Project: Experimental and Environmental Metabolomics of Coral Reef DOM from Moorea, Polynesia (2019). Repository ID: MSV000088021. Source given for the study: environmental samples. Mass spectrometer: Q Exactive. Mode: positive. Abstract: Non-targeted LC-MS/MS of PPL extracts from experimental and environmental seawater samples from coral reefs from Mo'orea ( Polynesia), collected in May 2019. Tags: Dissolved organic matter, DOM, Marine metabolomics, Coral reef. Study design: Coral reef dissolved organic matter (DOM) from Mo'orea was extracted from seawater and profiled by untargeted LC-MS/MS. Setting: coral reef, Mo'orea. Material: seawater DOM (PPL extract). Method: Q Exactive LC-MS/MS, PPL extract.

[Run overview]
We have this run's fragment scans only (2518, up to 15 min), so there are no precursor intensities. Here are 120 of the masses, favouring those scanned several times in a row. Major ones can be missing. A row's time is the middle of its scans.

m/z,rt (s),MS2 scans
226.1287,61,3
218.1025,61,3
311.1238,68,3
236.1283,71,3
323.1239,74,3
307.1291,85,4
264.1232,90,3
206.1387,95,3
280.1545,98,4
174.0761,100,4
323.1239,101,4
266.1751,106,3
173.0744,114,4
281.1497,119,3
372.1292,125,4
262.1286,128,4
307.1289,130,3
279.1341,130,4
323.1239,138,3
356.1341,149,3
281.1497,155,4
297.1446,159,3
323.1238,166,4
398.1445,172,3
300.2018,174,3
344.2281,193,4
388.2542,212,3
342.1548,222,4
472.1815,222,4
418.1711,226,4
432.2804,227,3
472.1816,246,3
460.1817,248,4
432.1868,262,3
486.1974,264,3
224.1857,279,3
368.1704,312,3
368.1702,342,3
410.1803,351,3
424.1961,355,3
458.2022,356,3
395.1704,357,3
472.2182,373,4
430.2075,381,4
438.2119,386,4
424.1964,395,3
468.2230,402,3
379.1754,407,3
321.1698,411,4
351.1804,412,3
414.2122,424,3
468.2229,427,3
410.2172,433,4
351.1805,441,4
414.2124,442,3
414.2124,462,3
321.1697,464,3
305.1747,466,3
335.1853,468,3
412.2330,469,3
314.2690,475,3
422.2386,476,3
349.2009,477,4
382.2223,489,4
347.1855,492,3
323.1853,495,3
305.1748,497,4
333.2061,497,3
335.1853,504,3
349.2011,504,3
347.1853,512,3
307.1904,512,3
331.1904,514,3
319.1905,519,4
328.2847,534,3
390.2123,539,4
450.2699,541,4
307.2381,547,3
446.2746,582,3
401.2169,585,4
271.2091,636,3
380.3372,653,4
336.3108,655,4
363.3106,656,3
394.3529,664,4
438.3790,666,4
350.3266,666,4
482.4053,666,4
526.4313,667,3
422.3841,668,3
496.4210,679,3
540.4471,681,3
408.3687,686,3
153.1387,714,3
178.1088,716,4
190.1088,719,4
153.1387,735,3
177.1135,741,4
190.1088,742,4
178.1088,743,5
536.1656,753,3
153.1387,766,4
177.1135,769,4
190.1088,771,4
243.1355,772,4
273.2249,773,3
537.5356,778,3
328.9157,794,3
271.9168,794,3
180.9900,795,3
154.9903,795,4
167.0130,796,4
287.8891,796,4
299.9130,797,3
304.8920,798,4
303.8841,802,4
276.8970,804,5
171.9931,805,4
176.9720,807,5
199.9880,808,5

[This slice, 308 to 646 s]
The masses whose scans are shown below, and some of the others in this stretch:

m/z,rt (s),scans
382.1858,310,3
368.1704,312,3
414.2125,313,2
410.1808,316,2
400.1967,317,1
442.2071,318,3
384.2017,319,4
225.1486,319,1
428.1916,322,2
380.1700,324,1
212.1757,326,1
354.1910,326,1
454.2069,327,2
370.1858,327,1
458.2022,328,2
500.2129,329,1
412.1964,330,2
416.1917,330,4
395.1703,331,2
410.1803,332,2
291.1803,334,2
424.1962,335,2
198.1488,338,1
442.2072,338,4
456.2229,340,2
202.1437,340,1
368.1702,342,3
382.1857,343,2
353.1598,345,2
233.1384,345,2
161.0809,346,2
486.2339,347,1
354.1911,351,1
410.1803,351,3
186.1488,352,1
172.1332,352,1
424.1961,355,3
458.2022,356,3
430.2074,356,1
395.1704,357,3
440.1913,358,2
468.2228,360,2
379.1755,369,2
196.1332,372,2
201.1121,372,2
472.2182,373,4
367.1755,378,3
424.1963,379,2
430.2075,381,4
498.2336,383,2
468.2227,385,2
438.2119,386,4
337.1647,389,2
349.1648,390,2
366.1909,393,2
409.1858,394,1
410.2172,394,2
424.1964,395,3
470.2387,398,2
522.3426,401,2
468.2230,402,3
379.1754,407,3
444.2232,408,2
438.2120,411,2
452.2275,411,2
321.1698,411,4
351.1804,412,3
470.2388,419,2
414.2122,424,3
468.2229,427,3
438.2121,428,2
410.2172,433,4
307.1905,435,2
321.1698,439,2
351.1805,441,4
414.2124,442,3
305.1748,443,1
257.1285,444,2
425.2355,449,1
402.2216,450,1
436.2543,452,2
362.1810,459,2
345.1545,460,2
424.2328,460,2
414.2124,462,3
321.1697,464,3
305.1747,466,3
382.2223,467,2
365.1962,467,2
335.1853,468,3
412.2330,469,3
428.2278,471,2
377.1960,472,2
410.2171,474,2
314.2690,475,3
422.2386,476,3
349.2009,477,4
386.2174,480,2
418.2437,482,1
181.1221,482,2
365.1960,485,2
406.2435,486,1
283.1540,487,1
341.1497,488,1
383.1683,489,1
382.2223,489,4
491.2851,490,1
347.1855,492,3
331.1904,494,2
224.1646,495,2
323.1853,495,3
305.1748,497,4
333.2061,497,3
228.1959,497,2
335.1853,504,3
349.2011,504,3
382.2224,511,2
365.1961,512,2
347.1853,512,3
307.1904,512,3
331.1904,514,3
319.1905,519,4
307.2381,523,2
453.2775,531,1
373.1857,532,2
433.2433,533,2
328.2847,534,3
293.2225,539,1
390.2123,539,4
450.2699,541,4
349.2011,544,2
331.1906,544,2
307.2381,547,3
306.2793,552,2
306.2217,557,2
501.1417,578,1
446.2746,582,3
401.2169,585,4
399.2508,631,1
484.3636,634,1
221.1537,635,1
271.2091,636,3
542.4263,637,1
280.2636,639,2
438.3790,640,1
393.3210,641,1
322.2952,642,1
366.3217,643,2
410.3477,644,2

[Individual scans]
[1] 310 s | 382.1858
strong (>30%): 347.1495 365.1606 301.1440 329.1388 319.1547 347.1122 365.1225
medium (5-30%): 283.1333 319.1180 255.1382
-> The ion is C19H28NO7+.
Peak assignments:
  365.1606 = C19H25O7+ (NH3 lost)
  347.1495 = C19H23O6+ (H2O + NH3 lost)
  329.1388 = C19H21O5+ (2 H2O + NH3 lost)
  319.1547 = C18H23O5+ (CH5NO2 lost)
  319.1180 = C17H19O6+
  301.1440 = C18H21O4+
  283.1333 = C18H19O3+
  255.1382 = C17H19O2+

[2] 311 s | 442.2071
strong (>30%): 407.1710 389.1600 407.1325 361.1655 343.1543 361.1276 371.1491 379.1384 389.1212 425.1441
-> Ion C21H32NO9+, likely [M+NH4]+ of C21H28O9; structure open.
Peak assignments:
  407.1710 = C21H27O8+ (H2O + NH3 lost)
  389.1600 = C21H25O7+ (2 H2O + NH3 lost)
  379.1384 = C19H23O8+
  371.1491 = C21H23O6+
  361.1655 = C20H25O6+
  361.1276 = C19H21O7+
  343.1543 = C20H23O5+

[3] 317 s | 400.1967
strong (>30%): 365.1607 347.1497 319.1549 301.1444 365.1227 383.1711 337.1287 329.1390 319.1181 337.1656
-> Ion C19H30NO8+, likely [M+NH4]+ of C19H26O8; structure open.
Peak assignments:
  383.1711 = C19H27O8+ (NH3 lost)
  365.1607 = C19H25O7+ (H2O + NH3 lost)
  347.1497 = C19H23O6+ (2 H2O + NH3 lost)
  337.1656 = C18H25O6+ (CH5NO2 lost)
  337.1287 = C17H21O7+
  329.1390 = C19H21O5+
  319.1549 = C18H23O5+
  319.1181 = C17H19O6+
  301.1444 = C18H21O4+

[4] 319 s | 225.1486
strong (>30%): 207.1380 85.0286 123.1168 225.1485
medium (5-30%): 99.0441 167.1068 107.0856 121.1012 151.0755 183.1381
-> The ion is C13H21O3+.
Peak assignments:
  225.1485 = C13H21O3+ precursor
  207.1380 = C13H19O2+ (H2O lost)
  183.1381 = C11H19O2+ (C2H2O lost)
  167.1068 = C10H15O2+ (C3H6O lost)
  151.0755 = C9H11O2+ (C4H10O lost)
  123.1168 = C9H15+ (C4H6O3 lost)
  121.1012 = C9H13+ (C4H8O3 lost)
  107.0856 = C8H11+ (C5H10O3 lost)
  99.0441 = C5H7O2+ (C8H14O lost)
  85.0286 = C4H5O2+ (C9H16O lost)

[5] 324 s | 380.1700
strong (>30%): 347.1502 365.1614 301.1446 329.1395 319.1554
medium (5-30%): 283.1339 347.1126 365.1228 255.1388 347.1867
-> Tentative composition C19H26NO7+. This ion alone may not settle the call.

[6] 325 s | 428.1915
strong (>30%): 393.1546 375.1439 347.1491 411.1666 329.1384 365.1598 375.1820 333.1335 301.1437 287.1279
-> Ion C20H30NO9+, likely [M+NH4]+ of C20H26O9; structure open.
Peak assignments:
  393.1546 = C20H25O8+ (H2O + NH3 lost)
  375.1439 = C20H23O7+ (2 H2O + NH3 lost)
  365.1598 = C19H25O7+ (CH5NO2 lost)
  347.1491 = C19H23O6+
  333.1335 = C18H21O6+
  329.1384 = C19H21O5+
  301.1437 = C18H21O4+
  287.1279 = C17H19O4+

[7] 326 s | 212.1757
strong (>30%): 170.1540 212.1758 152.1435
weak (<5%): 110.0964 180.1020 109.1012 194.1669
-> Ion C11H22N3O+, likely [M+H]+ of C11H21N3O; structure open.
Peak assignments:
  212.1758 = C11H22N3O+ precursor
  170.1540 = C10H20NO+ (CH2N2 lost)
  152.1435 = C10H18N+ (CH4N2O lost)

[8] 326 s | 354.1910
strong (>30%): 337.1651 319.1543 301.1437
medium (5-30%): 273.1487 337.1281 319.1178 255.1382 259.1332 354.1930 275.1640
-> Ion C18H28NO6+, likely [M+NH4]+ of C18H24O6; structure open.
Peak assignments:
  354.1930 = C18H28NO6+ precursor
  337.1651 = C18H25O6+ (NH3 lost)
  319.1543 = C18H23O5+ (H2O + NH3 lost)
  301.1437 = C18H21O4+ (2 H2O + NH3 lost)
  275.1640 = C17H23O3+ (CH5NO3 lost)
  273.1487 = C17H21O3+
  259.1332 = C16H19O3+
  255.1382 = C17H19O2+

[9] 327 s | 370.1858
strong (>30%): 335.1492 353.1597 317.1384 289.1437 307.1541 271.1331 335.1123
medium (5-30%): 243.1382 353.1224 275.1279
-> Ion C18H28NO7+, likely [M+NH4]+ of C18H24O7; structure open.
Peak assignments:
  353.1597 = C18H25O7+ (NH3 lost)
  335.1492 = C18H23O6+ (H2O + NH3 lost)
  317.1384 = C18H21O5+ (2 H2O + NH3 lost)
  307.1541 = C17H23O5+ (CH5NO2 lost)
  289.1437 = C17H21O4+
  275.1279 = C16H19O4+
  271.1331 = C17H19O3+
  243.1382 = C16H19O2+

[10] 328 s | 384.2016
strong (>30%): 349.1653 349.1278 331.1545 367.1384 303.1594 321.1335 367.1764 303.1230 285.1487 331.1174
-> Ion C19H30NO7+, likely [M+NH4]+ of C19H26O7; structure open.
Peak assignments:
  367.1764 = C19H27O7+ (NH3 lost)
  349.1653 = C19H25O6+ (H2O + NH3 lost)
  331.1545 = C19H23O5+ (2 H2O + NH3 lost)
  321.1335 = C17H21O6+
  303.1594 = C18H23O4+
  303.1230 = C17H19O5+
  285.1487 = C18H21O3+

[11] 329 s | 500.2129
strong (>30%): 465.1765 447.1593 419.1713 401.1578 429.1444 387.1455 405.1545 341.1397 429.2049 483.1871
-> The ion is C23H34NO11+.
Peak assignments:
  483.1871 = C23H31O11+ (NH3 lost)
  465.1765 = C23H29O10+ (H2O + NH3 lost)
  419.1713 = C22H27O8+
  405.1545 = C21H25O8+

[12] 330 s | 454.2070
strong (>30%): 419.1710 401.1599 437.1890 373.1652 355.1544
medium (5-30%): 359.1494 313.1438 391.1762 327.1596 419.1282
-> Ion C22H32NO9+, likely [M+NH4]+ of C22H28O9; structure open. Class: Prenol lipids.
Peak assignments:
  419.1710 = C22H27O8+ (H2O + NH3 lost)
  401.1599 = C22H25O7+ (2 H2O + NH3 lost)
  391.1762 = C21H27O7+ (CH5NO2 lost)
  373.1652 = C21H25O6+
  359.1494 = C20H23O6+
  355.1544 = C21H23O5+
  327.1596 = C20H23O4+
  313.1438 = C19H21O4+

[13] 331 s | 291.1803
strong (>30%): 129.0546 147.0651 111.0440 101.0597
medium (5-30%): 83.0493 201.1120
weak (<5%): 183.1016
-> Ion C14H27O6+, likely [M+H]+ of C14H26O6; structure open. Class: Fatty Acyls.
Peak assignments:
  201.1120 = C10H17O4+ (C4H10O2 lost)
  147.0651 = C6H11O4+ (C8H16O2 lost)
  129.0546 = C6H9O3+ (C8H18O3 lost)
  111.0440 = C6H7O2+
  101.0597 = C5H9O2+ (C9H18O4 lost)
  83.0493 = C5H7O+

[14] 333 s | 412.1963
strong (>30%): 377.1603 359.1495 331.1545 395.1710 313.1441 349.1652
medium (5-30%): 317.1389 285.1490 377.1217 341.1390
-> Ion C20H30NO8+, likely [M+NH4]+ of C20H26O8; structure open.
Peak assignments:
  395.1710 = C20H27O8+ (NH3 lost)
  377.1603 = C20H25O7+ (H2O + NH3 lost)
  359.1495 = C20H23O6+ (2 H2O + NH3 lost)
  349.1652 = C19H25O6+ (CH5NO2 lost)
  341.1390 = C20H21O5+
  331.1545 = C19H23O5+
  317.1389 = C18H21O5+
  313.1441 = C19H21O4+
  285.1490 = C18H21O3+

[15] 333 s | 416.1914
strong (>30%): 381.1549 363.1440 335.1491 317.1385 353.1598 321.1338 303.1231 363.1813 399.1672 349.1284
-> Ion C19H30NO9+, likely [M+NH4]+ of C19H26O9; structure open.
Peak assignments:
  381.1549 = C19H25O8+ (H2O + NH3 lost)
  363.1440 = C19H23O7+ (2 H2O + NH3 lost)
  353.1598 = C18H25O7+ (CH5NO2 lost)
  349.1284 = C18H21O7+
  335.1491 = C18H23O6+
  321.1338 = C17H21O6+
  317.1385 = C18H21O5+
  303.1231 = C17H19O5+

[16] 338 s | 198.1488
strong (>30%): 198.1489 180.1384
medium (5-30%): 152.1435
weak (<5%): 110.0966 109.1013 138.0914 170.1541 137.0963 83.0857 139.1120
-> The ion is C11H20NO2+.
Peak assignments:
  198.1489 = C11H20NO2+ precursor
  180.1384 = C11H18NO+ (H2O lost)
  152.1435 = C10H18N+ (CH2O2 lost)
  138.0914 = C8H12NO+ (C3H8O lost)
  110.0966 = C7H12N+ (C4H8O2 lost)
  109.1013 = C8H13+ (C3H7NO2 lost)

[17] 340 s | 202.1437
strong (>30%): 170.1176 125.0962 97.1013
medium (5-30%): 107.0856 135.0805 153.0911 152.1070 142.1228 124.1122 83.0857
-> Ion C10H20NO3+, likely [M+H]+ of C10H19NO3; structure open. Class: Fatty Acyls.
Peak assignments:
  170.1176 = C9H16NO2+ (CH4O lost)
  153.0911 = C9H13O2+
  152.1070 = C9H14NO+
  142.1228 = C8H16NO+ (C2H4O2 lost)
  135.0805 = C9H11O+
  125.0962 = C8H13O+ (C2H7NO2 lost)
  124.1122 = C8H14N+ (C2H6O3 lost)
  107.0856 = C8H11+
  97.1013 = C7H13+ (C3H7NO3 lost)
  83.0857 = C6H11+ (C4H9NO3 lost)
Chance of each structure for C10H19NO3 [M+H]+:
  methyl 9-amino-9-oxononanoate, COC(=O)CCCCCCCC(N)=O 0.42
  10-amino-10-oxodecanoic acid, NC(=O)CCCCCCCCC(=O)O 0.03
  8-amino-3,6-dimethyl-8-oxooctanoic acid, CC(CCC(C)CC(=O)O)CC(N)=O 0.03
  something else 0.52

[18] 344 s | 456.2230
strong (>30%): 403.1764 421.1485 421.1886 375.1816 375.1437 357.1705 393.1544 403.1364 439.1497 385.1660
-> Ion C22H34NO9+, likely [M+NH4]+ of C22H30O9; structure open.
Peak assignments:
  403.1764 = C22H27O7+ (2 H2O + NH3 lost)
  393.1544 = C20H25O8+
  375.1816 = C21H27O6+
  375.1437 = C20H23O7+
  357.1705 = C21H25O5+

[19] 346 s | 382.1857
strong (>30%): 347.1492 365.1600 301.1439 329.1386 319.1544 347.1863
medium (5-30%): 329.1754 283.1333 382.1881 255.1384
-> The ion is C19H28NO7+.
Peak assignments:
  382.1881 = C19H28NO7+ precursor
  365.1600 = C19H25O7+ (NH3 lost)
  347.1492 = C19H23O6+ (H2O + NH3 lost)
  329.1386 = C19H21O5+ (2 H2O + NH3 lost)
  319.1544 = C18H23O5+ (CH5NO2 lost)
  301.1439 = C18H21O4+
  283.1333 = C18H19O3+
  255.1384 = C17H19O2+

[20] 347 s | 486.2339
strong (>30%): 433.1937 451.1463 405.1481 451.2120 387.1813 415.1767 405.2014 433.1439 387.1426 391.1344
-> The ion is C23H36NO10+.
Peak assignments:
  433.1937 = C19H31NO10+•
  387.1813 = C22H27O6+

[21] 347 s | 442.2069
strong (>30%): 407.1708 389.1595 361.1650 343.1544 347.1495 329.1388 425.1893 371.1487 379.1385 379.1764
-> Ion C21H32NO9+, likely [M+NH4]+ of C21H28O9; structure open.
Peak assignments:
  407.1708 = C21H27O8+ (H2O + NH3 lost)
  389.1595 = C21H25O7+ (2 H2O + NH3 lost)
  379.1764 = C20H27O7+ (CH5NO2 lost)
  379.1385 = C19H23O8+
  371.1487 = C21H23O6+
  361.1650 = C20H25O6+
  347.1495 = C19H23O6+
  343.1544 = C20H23O5+
  329.1388 = C19H21O5+

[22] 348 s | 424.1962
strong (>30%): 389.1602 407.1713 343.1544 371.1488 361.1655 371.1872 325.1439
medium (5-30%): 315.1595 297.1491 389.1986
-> Ion C21H30NO8+, likely [M+NH4]+ of C21H26O8; structure open.
Peak assignments:
  407.1713 = C21H27O8+ (NH3 lost)
  389.1602 = C21H25O7+ (H2O + NH3 lost)
  371.1488 = C21H23O6+ (2 H2O + NH3 lost)
  361.1655 = C20H25O6+ (CH5NO2 lost)
  343.1544 = C20H23O5+
  325.1439 = C20H21O4+
  315.1595 = C19H23O4+ (C2H7NO4 lost)
  297.1491 = C19H21O3+

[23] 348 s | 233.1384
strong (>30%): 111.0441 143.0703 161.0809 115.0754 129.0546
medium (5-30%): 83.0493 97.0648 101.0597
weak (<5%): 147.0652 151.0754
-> The ion is C11H21O5+.
Peak assignments:
  161.0809 = C7H13O4+ (C4H8O lost)
  143.0703 = C7H11O3+ (C4H10O2 lost)
  129.0546 = C6H9O3+ (C5H12O2 lost)
  115.0754 = C6H11O2+ (C5H10O3 lost)
  111.0441 = C6H7O2+
  101.0597 = C5H9O2+ (C6H12O3 lost)
  97.0648 = C6H9O+ (C5H12O4 lost)
  83.0493 = C5H7O+ (C6H14O4 lost)

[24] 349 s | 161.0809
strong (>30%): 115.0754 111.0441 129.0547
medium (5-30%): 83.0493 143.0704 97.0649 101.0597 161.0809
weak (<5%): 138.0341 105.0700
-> The ion is C7H13O4+. Possibly formed in the source.
Peak assignments:
  161.0809 = C7H13O4+ precursor
  143.0704 = C7H11O3+ (H2O lost)
  129.0547 = C6H9O3+ (CH4O lost)
  115.0754 = C6H11O2+ (CH2O2 lost)
  111.0441 = C6H7O2+
  101.0597 = C5H9O2+ (C2H4O2 lost)
  97.0649 = C6H9O+ (CH2O2 + H2O lost)
  83.0493 = C5H7O+ (C2H6O3 lost)

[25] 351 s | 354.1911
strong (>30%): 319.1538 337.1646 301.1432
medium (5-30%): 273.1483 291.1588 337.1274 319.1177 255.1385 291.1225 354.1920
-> Ion C18H28NO6+, likely [M+NH4]+ of C18H24O6; structure open.
Peak assignments:
  354.1920 = C18H28NO6+ precursor
  337.1646 = C18H25O6+ (NH3 lost)
  319.1538 = C18H23O5+ (H2O + NH3 lost)
  301.1432 = C18H21O4+ (2 H2O + NH3 lost)
  291.1588 = C17H23O4+ (CH5NO2 lost)
  291.1225 = C16H19O5+
  273.1483 = C17H21O3+
  255.1385 = C17H19O2+

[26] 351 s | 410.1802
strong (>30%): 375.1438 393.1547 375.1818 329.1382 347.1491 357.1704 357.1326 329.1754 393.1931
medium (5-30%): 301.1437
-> Ion C20H28NO8+, likely [M+NH4]+ of C20H24O8; structure open.
Peak assignments:
  393.1547 = C20H25O8+ (NH3 lost)
  375.1438 = C20H23O7+ (H2O + NH3 lost)
  357.1326 = C20H21O6+ (2 H2O + NH3 lost)
  347.1491 = C19H23O6+ (CH5NO2 lost)
  329.1382 = C19H21O5+
  301.1437 = C18H21O4+ (C2H7NO4 lost)

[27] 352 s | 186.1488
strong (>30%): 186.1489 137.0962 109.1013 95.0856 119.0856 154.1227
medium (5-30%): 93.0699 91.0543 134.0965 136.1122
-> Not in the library, but it fragments like gabapentin (NCC1(CC(=O)O)CCCCC1) offset by +14.0157 = +CH2. That gives C10H19NO2 ([M+H]+). Treat the relationship as a lead only.
Peak assignments:
  186.1489 = C10H20NO2+ precursor
  154.1227 = C9H16NO+ (CH4O lost)
  137.0962 = C9H13O+
  136.1122 = C9H14N+
  119.0856 = C9H11+
  109.1013 = C8H13+ (C2H7NO2 lost)
  95.0856 = C7H11+ (C3H9NO2 lost)
  93.0699 = C7H9+
  91.0543 = C7H7+

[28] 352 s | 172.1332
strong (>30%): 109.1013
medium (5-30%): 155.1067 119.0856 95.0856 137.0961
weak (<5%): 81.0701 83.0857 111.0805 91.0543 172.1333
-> Ion C9H18NO2+, likely [M+NH4]+ of C9H14O2; structure open.
Peak assignments:
  172.1333 = C9H18NO2+ precursor
  155.1067 = C9H15O2+ (NH3 lost)
  137.0961 = C9H13O+ (H2O + NH3 lost)
  119.0856 = C9H11+ (2 H2O + NH3 lost)
  111.0805 = C7H11O+ (C2H7NO lost)
  109.1013 = C8H13+ (CH5NO2 lost)
  95.0856 = C7H11+ (C2H7NO2 lost)
  83.0857 = C6H11+ (C3H7NO2 lost)
  81.0701 = C6H9+ (C3H9NO2 lost)

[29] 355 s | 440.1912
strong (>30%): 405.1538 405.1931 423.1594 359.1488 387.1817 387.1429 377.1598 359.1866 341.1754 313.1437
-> Ion C21H30NO9+, likely [M+NH4]+ of C21H26O9; structure open.
Peak assignments:
  405.1538 = C21H25O8+ (H2O + NH3 lost)
  377.1598 = C20H25O7+ (CH5NO2 lost)
  359.1488 = C20H23O6+
  313.1437 = C19H21O4+

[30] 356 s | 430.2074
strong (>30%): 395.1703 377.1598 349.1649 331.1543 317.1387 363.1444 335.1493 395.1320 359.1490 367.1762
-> Ion C20H32NO9+, likely [M+NH4]+ of C20H28O9; structure open.
Peak assignments:
  395.1703 = C20H27O8+ (H2O + NH3 lost)
  377.1598 = C20H25O7+ (2 H2O + NH3 lost)
  367.1762 = C19H27O7+ (CH5NO2 lost)
  363.1444 = C19H23O7+
  359.1490 = C20H23O6+
  349.1649 = C19H25O6+
  335.1493 = C18H23O6+
  331.1543 = C19H23O5+
  317.1387 = C18H21O5+

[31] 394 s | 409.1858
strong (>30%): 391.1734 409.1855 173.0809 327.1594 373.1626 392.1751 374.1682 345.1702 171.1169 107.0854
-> Ion C21H29O8+, likely [M+H]+ of C21H28O8; structure open.
Peak assignments:
  409.1855 = C21H29O8+ precursor
  345.1702 = C20H25O5+ (CH2O2 + H2O lost)
  327.1594 = C20H23O4+
  173.0809 = C8H13O4+
  171.1169 = C13H15+
  107.0854 = C8H11+

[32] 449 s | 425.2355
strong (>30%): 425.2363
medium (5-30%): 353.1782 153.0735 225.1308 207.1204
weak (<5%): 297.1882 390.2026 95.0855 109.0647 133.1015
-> Tentative composition C22H34NO7+. What was isolated is the M+1 isotope of that ion.

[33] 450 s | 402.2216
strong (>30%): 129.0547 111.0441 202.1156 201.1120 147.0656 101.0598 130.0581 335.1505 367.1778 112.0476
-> Tentatively (AA-BD)2 cylic, O=C1CCCCC(=O)OCCCCOC(=O)CCCCC(=O)OCCCCO1 (C20H32O8, [M+H]+). What was isolated is the M+1 isotope of that ion.

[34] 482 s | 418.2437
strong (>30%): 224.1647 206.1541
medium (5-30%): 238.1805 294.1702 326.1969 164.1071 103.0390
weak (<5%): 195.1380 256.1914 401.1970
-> Tentative composition C20H36NO8+.
Peak assignments:
  326.1969 = C17H28NO5+ (C3H8O3 lost)
  238.1805 = C14H24NO2+ (C6H12O6 lost)
  224.1647 = C13H22NO2+ (C7H14O6 lost)
  206.1541 = C13H20NO+
  195.1380 = C12H19O2+
  164.1071 = C10H14NO+
  103.0390 = C4H7O3+

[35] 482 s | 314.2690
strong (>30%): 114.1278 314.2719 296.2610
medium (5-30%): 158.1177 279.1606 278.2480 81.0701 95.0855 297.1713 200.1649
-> Mass differences fit 2 H2O to 278.2480. Fragments with one fitting formula: 158.1177 C8H16NO2+, 114.1278 C7H16N+, 95.0855 C7H11+, 81.0701 C6H9+. No confident formula. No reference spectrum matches.

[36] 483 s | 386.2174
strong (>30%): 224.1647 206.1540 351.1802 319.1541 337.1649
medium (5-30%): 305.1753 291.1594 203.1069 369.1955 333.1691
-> Ion C19H32NO7+, likely [M+H]+ of C19H31NO7; structure open.
Peak assignments:
  351.1802 = C19H27O6+ (H2O + NH3 lost)
  337.1649 = C18H25O6+
  333.1691 = C19H25O5+ (2 H2O + NH3 lost)
  319.1541 = C18H23O5+
  305.1753 = C18H25O4+
  291.1594 = C17H23O4+
  224.1647 = C13H22NO2+ (C6H10O5 lost)
  206.1540 = C13H20NO+ (C6H12O6 lost)
  203.1069 = C13H15O2+

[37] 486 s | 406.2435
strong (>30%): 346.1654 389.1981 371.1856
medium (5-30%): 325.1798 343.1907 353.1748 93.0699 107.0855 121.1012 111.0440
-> The ion is C19H36NO8+. This scan alone may not settle the call.

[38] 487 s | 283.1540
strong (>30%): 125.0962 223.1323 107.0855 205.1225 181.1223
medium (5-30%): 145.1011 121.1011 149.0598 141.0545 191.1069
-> Ion C15H23O5+, likely [M+H]+ of C15H22O5; structure open.
Peak assignments:
  223.1323 = C13H19O3+ (C2H4O2 lost)
  205.1225 = C13H17O2+ (C2H6O3 lost)
  191.1069 = C12H15O2+ (C3H8O3 lost)
  181.1223 = C11H17O2+ (C4H6O3 lost)
  149.0598 = C9H9O2+ (C6H14O3 lost)
  145.1011 = C11H13+ (C4H10O5 lost)
  141.0545 = C7H9O3+ (C8H14O2 lost)
  125.0962 = C8H13O+ (C7H10O4 lost)
  121.1011 = C9H13+ (C6H10O5 lost)
  107.0855 = C8H11+ (C7H12O5 lost)

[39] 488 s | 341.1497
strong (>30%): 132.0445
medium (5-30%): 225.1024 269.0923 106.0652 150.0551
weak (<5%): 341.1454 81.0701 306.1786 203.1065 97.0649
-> Tentative composition C19H21N2O4+.
Peak assignments:
  269.0923 = C15H13N2O3+ (C4H8O lost)
  225.1024 = C14H13N2O+ (C5H8O3 lost)
  150.0551 = C8H8NO2+ (C11H13NO2 lost)
  132.0445 = C8H6NO+
  106.0652 = C7H8N+

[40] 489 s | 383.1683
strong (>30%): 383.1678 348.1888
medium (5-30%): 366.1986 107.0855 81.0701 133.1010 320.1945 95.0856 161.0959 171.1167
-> Ion C17H28NaO8+, likely [M+Na]+ of C17H28O8; structure open. Class: Carboxylic acids and derivatives. This ion alone may not settle the call.
Peak assignments:
  383.1678 = C17H28NaO8+ precursor
  171.1167 = C13H15+
  161.0959 = C11H13O+
  133.1010 = C10H13+
  107.0855 = C8H11+
  95.0856 = C7H11+
  81.0701 = C6H9+

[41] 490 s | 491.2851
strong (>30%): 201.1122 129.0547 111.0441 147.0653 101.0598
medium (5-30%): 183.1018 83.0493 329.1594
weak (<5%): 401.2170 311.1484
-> [M+H]+ of C24H42O10, probably O=C(CCCCC(=O)OCCCCOC(=O)CCCCC(=O)OCCCCO)OCCCCO. Class: Carboxylic acids and derivatives.
Peak assignments:
  401.2170 = C20H33O8+ (C4H10O2 lost)
  329.1594 = C16H25O7+ (C8H18O3 lost)
  201.1122 = C10H17O4+
  183.1018 = C10H15O3+
  147.0653 = C6H11O4+
  129.0547 = C6H9O3+
  111.0441 = C6H7O2+
  101.0598 = C5H9O2+
  83.0493 = C5H7O+
Chance of each structure for C24H42O10 [M+H]+:
  O=C(CCCCC(=O)OCCCCOC(=O)CCCCC(=O)OCCCCO)OCCCCO 0.71
  something else 0.29

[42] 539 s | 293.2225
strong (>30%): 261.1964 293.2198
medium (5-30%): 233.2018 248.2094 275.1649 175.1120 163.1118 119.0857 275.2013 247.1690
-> Mass differences fit CH4O to 261.1964, C2H4O2 to 233.2018. Fragments with one fitting formula: 163.1118 C11H15O+, 119.0857 C9H11+. Formula candidates: C17H29N2O2+, score 0.41. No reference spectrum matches.

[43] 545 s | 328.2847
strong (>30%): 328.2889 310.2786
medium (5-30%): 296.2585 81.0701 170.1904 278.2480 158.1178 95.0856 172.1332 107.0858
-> Mass differences fit CH4O to 296.2585. Fragments with one fitting formula: 172.1332 C9H18NO2+, 170.1904 C11H24N+, 158.1178 C8H16NO2+, 107.0858 C8H11+, 95.0856 C7H11+, 81.0701 C6H9+. No confident formula. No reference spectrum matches.

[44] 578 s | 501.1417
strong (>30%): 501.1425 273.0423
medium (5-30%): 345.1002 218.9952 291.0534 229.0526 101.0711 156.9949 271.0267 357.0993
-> Fragments with one fitting formula: 101.0711 C4H9N2O+. No confident formula. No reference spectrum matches.

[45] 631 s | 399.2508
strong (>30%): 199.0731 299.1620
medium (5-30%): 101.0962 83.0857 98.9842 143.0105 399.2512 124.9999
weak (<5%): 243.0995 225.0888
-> Putatively Tri(butoxyethyl)phosphate (C18H39O7P, [M+H]+): CCCCOCCOP(=O)(OCCOCCCC)OCCOCCCC. (Organic acids and derivatives > Organic phosphoric acids and derivatives).
Peak assignments:
  399.2512 = C18H40O7P+ precursor
  299.1620 = C12H28O6P+ (C6H12O lost)
  243.0995 = C8H20O6P+ (C10H20O lost)
  225.0888 = C8H18O5P+ (C10H22O2 lost)
  199.0731 = C6H16O5P+
  143.0105 = C2H8O5P+
  124.9999 = C2H6O4P+
  101.0962 = C6H13O+
  98.9842 = H4O4P+
  83.0857 = C6H11+

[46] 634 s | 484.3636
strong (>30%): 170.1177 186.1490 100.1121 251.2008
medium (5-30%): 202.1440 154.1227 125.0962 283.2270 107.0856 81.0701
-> The ion is C27H50NO6+.
Peak assignments:
  283.2270 = C17H31O3+
  251.2008 = C16H27O2+
  202.1440 = C10H20NO3+
  186.1490 = C10H20NO2+
  170.1177 = C9H16NO2+
  154.1227 = C9H16NO+
  125.0962 = C8H13O+
  107.0856 = C8H11+
  100.1121 = C6H14N+
  81.0701 = C6H9+

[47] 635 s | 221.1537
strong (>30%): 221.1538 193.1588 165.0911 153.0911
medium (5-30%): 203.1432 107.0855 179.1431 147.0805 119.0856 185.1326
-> The ion is C14H21O2+.
Peak assignments:
  221.1538 = C14H21O2+ precursor
  203.1432 = C14H19O+ (H2O lost)
  193.1588 = C13H21O+ (CO lost)
  185.1326 = C14H17+ (2 H2O lost)
  179.1431 = C12H19O+ (C2H2O lost)
  165.0911 = C10H13O2+ (C4H8 lost)
  153.0911 = C9H13O2+ (C5H8 lost)
  147.0805 = C10H11O+ (C4H10O lost)
  119.0856 = C9H11+ (C5H10O2 lost)
  107.0855 = C8H11+ (C6H10O2 lost)

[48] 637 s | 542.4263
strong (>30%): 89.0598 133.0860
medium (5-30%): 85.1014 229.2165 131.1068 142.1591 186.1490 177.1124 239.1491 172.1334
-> Ion C27H60NO9+, likely [M+NH4]+ of C27H56O9; structure open. Class: Organooxygen compounds.
Peak assignments:
  239.1491 = C10H23O6+
  229.2165 = C14H29O2+
  186.1490 = C10H20NO2+
  177.1124 = C8H17O4+
  172.1334 = C9H18NO2+
  133.0860 = C6H13O3+
  131.1068 = C7H15O2+
  89.0598 = C4H9O2+
  85.1014 = C6H13+

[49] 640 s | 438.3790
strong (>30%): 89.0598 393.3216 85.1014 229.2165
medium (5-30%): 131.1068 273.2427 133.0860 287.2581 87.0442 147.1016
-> Ion C23H52NO6+, likely [M+NH4]+ of C23H48O6; structure open. Class: Organooxygen compounds.
Peak assignments:
  393.3216 = C21H45O6+ (C2H7N lost)
  229.2165 = C14H29O2+
  147.1016 = C7H15O3+
  131.1068 = C7H15O2+
  87.0442 = C4H7O2+
  85.1014 = C6H13+

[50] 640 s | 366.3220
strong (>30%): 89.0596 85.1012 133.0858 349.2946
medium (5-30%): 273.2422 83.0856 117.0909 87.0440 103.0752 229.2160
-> Ion C19H44NO5+, likely [M+NH4]+ of C19H40O5; structure open. Class: Organooxygen compounds.
Peak assignments:
  349.2946 = C19H41O5+ (NH3 lost)
  273.2422 = C16H33O3+
  117.0909 = C6H13O2+
  103.0752 = C5H11O2+
  87.0440 = C4H7O2+
  85.1012 = C6H13+
  83.0856 = C6H11+

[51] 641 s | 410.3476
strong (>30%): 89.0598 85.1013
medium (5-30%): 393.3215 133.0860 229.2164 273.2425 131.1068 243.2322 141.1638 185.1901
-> Tentatively 2-[2-[2-[2-(2-undecoxyethoxy)ethoxy]ethoxy]ethoxy]ethanol, CCCCCCCCCCCOCCOCCOCCOCCOCCO or a related isomer (C21H44O6, [M+NH4]+). Class: Organooxygen compounds.
Peak assignments:
  393.3215 = C21H45O6+ (NH3 lost)
  185.1901 = C12H25O+
  141.1638 = C10H21+
  131.1068 = C7H15O2+
  85.1013 = C6H13+

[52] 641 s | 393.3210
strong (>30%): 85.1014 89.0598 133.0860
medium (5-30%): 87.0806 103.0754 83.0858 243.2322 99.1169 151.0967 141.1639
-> Comes out with scan 51, and together they fit one molecule, C21H44O6, as [M+NH4]+ there and [M+H]+ here. So this ion is probably C21H45O6+.
Peak assignments:
  243.2322 = C15H31O2+ (C6H14O4 lost)
  151.0967 = C6H15O4+
  141.1639 = C10H21+
  103.0754 = C5H11O2+
  99.1169 = C7H15+
  87.0806 = C5H11O+
  85.1014 = C6H13+
  83.0858 = C6H11+

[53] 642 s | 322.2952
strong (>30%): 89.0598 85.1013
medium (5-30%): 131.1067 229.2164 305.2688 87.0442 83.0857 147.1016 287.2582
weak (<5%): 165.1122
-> Ion C17H40NO4+, likely [M+NH4]+ of C17H36O4; structure open. Class: Organooxygen compounds.
Peak assignments:
  305.2688 = C17H37O4+ (NH3 lost)
  287.2582 = C17H35O3+ (H2O + NH3 lost)
  229.2164 = C14H29O2+
  147.1016 = C7H15O3+
  131.1067 = C7H15O2+
  87.0442 = C4H7O2+
  85.1013 = C6H13+
  83.0857 = C6H11+
Chance of each structure for C17H36O4 [M+NH4]+:
  CCCCCCCCCCOCCOCCOCC(C)O (in silico) 0.16
  something else 0.84

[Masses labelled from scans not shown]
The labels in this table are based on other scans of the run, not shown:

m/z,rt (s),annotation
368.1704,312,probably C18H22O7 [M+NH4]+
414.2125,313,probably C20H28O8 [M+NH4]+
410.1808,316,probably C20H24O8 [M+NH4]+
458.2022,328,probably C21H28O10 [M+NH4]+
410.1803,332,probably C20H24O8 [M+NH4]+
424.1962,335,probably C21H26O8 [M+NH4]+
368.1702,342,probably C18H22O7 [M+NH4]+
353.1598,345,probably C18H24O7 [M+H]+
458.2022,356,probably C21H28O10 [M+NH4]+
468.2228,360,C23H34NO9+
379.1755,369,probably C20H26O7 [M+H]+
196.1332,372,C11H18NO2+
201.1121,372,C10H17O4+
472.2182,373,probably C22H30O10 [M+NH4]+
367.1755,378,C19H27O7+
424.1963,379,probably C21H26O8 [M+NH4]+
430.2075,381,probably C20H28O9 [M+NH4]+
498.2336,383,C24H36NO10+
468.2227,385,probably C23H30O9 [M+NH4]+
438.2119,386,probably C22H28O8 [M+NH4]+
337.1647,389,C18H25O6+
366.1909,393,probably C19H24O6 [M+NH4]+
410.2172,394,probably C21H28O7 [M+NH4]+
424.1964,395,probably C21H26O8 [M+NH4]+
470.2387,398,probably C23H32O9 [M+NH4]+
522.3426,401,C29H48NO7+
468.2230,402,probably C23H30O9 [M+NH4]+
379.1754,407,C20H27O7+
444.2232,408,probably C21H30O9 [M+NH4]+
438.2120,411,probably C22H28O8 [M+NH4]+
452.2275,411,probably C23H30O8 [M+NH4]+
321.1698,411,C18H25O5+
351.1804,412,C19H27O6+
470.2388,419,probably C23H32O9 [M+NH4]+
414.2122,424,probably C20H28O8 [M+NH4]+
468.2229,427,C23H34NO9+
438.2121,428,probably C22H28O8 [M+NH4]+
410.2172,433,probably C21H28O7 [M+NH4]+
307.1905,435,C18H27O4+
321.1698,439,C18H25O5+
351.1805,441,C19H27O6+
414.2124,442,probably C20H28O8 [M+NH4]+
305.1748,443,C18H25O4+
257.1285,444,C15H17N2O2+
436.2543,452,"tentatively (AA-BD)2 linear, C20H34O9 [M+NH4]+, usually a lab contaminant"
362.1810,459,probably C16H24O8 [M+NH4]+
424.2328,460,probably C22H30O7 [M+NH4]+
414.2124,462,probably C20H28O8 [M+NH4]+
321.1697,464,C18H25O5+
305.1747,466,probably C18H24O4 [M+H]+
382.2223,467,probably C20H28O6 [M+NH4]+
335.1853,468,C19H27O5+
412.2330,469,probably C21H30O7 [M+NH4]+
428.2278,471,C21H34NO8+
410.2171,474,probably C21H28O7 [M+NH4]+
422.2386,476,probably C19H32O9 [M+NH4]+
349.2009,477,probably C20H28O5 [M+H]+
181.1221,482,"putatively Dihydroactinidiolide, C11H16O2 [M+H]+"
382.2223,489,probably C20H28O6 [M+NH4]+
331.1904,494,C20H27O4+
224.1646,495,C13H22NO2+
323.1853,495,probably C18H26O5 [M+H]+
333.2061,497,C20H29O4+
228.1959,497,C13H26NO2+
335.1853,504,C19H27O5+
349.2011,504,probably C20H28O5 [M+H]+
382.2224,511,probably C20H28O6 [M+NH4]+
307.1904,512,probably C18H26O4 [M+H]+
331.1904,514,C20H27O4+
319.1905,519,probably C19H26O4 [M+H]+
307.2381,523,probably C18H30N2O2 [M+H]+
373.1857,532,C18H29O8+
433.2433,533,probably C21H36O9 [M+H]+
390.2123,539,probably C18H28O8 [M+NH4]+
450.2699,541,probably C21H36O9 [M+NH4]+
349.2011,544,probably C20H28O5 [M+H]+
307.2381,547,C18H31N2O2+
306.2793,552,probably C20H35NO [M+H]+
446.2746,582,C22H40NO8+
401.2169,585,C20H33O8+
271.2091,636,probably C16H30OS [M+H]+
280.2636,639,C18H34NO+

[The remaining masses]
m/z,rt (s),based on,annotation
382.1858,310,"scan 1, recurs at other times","C19H28NO7+ (perhaps background, or a peak's tail)"
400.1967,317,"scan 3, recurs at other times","probably C19H26O8 [M+NH4]+ (perhaps background, or a peak's tail)"
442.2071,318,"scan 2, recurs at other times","probably C21H28O9 [M+NH4]+ (perhaps background, or a peak's tail)"
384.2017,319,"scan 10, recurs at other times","probably C19H26O7 [M+NH4]+ (perhaps background, or a peak's tail)"
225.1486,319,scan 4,C13H21O3+
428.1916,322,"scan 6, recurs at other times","probably C20H26O9 [M+NH4]+ (perhaps background, or a peak's tail)"
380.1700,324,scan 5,tentatively C19H26NO7+
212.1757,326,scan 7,probably C11H21N3O [M+H]+
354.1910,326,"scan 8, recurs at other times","probably C18H24O6 [M+NH4]+ (perhaps background, or a peak's tail)"
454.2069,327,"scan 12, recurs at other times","probably C22H28O9 [M+NH4]+ (perhaps background, or a peak's tail)"
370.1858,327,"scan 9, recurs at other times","probably C18H24O7 [M+NH4]+ (perhaps background, or a peak's tail)"
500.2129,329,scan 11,C23H34NO11+
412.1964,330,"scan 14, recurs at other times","probably C20H26O8 [M+NH4]+ (perhaps background, or a peak's tail)"
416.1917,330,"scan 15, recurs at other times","probably C19H26O9 [M+NH4]+ (perhaps background, or a peak's tail)"
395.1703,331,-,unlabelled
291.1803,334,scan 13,probably C14H26O6 [M+H]+
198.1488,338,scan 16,C11H20NO2+
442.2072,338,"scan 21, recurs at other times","probably C21H28O9 [M+NH4]+ (perhaps background, or a peak's tail)"
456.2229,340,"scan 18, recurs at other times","probably C22H30O9 [M+NH4]+ (perhaps background, or a peak's tail)"
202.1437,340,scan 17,probably C10H19NO3 [M+H]+
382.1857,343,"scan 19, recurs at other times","C19H28NO7+ (perhaps background, or a peak's tail)"
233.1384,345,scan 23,C11H21O5+
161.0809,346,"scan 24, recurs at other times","C7H13O4+ (perhaps background, or a peak's tail)"
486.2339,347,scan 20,C23H36NO10+
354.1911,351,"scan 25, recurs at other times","probably C18H24O6 [M+NH4]+ (perhaps background, or a peak's tail)"
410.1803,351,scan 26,probably C20H24O8 [M+NH4]+
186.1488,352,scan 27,probably C10H19NO2 [M+H]+
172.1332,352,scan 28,probably C9H14O2 [M+NH4]+
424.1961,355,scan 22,probably C21H26O8 [M+NH4]+
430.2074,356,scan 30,probably C20H28O9 [M+NH4]+
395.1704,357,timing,probably [M+H-H2O]+ of the molecule that gives 430.2074 (C20H28O9)
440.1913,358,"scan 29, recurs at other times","probably C21H26O9 [M+NH4]+ (perhaps background, or a peak's tail)"
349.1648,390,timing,probably [M+H]+ of the molecule that gives 366.1909 (C19H24O6)
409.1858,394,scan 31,probably C21H28O8 [M+H]+
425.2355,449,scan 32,perhaps an isotope peak of C22H34NO7+
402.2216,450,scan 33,perhaps an isotope peak of C20H33O8+
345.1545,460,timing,probably [M+H]+ of the molecule that gives 362.1810 (C16H24O8)
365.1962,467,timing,probably [M+H]+ of the molecule that gives 382.2223 (C20H28O6)
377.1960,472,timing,probably [M+H-H2O]+ of the molecule that gives 412.2330 (C21H30O7)
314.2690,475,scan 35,unlabelled
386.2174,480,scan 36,probably C19H31NO7 [M+H]+
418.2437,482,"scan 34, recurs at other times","tentatively C20H36NO8+ (perhaps background, or a peak's tail)"
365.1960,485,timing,probably [M+H]+ of the molecule that gives 382.2223 (C20H28O6)
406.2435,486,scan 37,probably C19H36NO8+
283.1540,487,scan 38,probably C15H22O5 [M+H]+
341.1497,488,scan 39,tentatively C19H21N2O4+
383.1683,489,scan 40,probably C17H28O8 [M+Na]+
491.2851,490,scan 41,"likely O=C(CCCCC(=O)OCCCCOC(=O)CCCCC(=O)OCCCCO)OCCCCO, C24H42O10 [M+H]+, usually a lab contaminant"
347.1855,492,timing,probably [M+H-H2O]+ of the molecule that gives 382.2223 (C20H28O6)
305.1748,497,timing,probably [M+H-H2O]+ of the molecule that gives 323.1853 (C18H26O5)
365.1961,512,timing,probably [M+H]+ of the molecule that gives 382.2224 (C20H28O6)
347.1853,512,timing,probably [M+H-H2O]+ of the molecule that gives 382.2224 (C20H28O6)
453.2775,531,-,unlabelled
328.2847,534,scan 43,unlabelled
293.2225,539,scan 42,unlabelled
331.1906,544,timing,probably [M+H-H2O]+ of the molecule that gives 349.2011 (C20H28O5)
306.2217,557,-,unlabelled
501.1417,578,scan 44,unlabelled
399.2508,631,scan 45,"putatively Tri(butoxyethyl)phosphate, C18H39O7P [M+H]+, usually a lab contaminant"
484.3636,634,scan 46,C27H50NO6+
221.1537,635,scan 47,C14H21O2+
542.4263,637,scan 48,"probably C27H56O9 [M+NH4]+, in a PEG-type series, so probably a contaminant"
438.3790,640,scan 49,"probably C23H48O6 [M+NH4]+, in a PEG-type series, so probably a contaminant"
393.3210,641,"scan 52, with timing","probably [M+H]+ of the molecule that gives 410.3477 (C21H44O6), usually a lab contaminant"
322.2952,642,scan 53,"probably C17H36O4 [M+NH4]+, in a PEG-type series, so probably a contaminant"
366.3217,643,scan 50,"probably C19H40O5 [M+NH4]+, in a PEG-type series, so probably a contaminant"
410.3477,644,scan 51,"tentatively 2-[2-[2-[2-(2-undecoxyethoxy)ethoxy]ethoxy]ethoxy]ethanol or an isomer, C21H44O6 [M+NH4]+, usually a lab contaminant"

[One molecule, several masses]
- At 356 s, 2 masses probably come from one molecule, C20H28O9: 430.2074 [M+NH4]+ and 395.1704 [M+H-H2O]+.
- At 393 s, 2 masses probably come from one molecule, C19H24O6: 366.1909 [M+NH4]+ and 349.1648 [M+H]+.
- At 459 s, 2 masses probably come from one molecule, C16H24O8: 362.1810 [M+NH4]+ and 345.1545 [M+H]+.
- At 467 s, 2 masses probably come from one molecule, C20H28O6: 382.2223 [M+NH4]+ and 365.1962 [M+H]+.
- At 469 s, 2 masses probably come from one molecule, C21H30O7: 412.2330 [M+NH4]+ and 377.1960 [M+H-H2O]+.
- At 489 s, 3 masses probably come from one molecule, C20H28O6: 382.2223 [M+NH4]+, 365.1960 [M+H]+ and 347.1855 [M+H-H2O]+.
- At 495 s, 2 masses probably come from one molecule, C18H26O5: 323.1853 [M+H]+ and 305.1748 [M+H-H2O]+.
- At 511 s, 3 masses probably come from one molecule, C20H28O6: 382.2224 [M+NH4]+, 365.1961 [M+H]+ and 347.1853 [M+H-H2O]+.
- At 544 s, 2 masses probably come from one molecule, C20H28O5: 349.2011 [M+H]+ and 331.1906 [M+H-H2O]+.
- At 644 s, 2 masses probably come from one molecule, tentatively 2-[2-[2-[2-(2-undecoxyethoxy)ethoxy]ethoxy]ethoxy]ethanol or an isomer (C21H44O6), usually a lab contaminant: 410.3477 [M+NH4]+ and 393.3210 [M+H]+.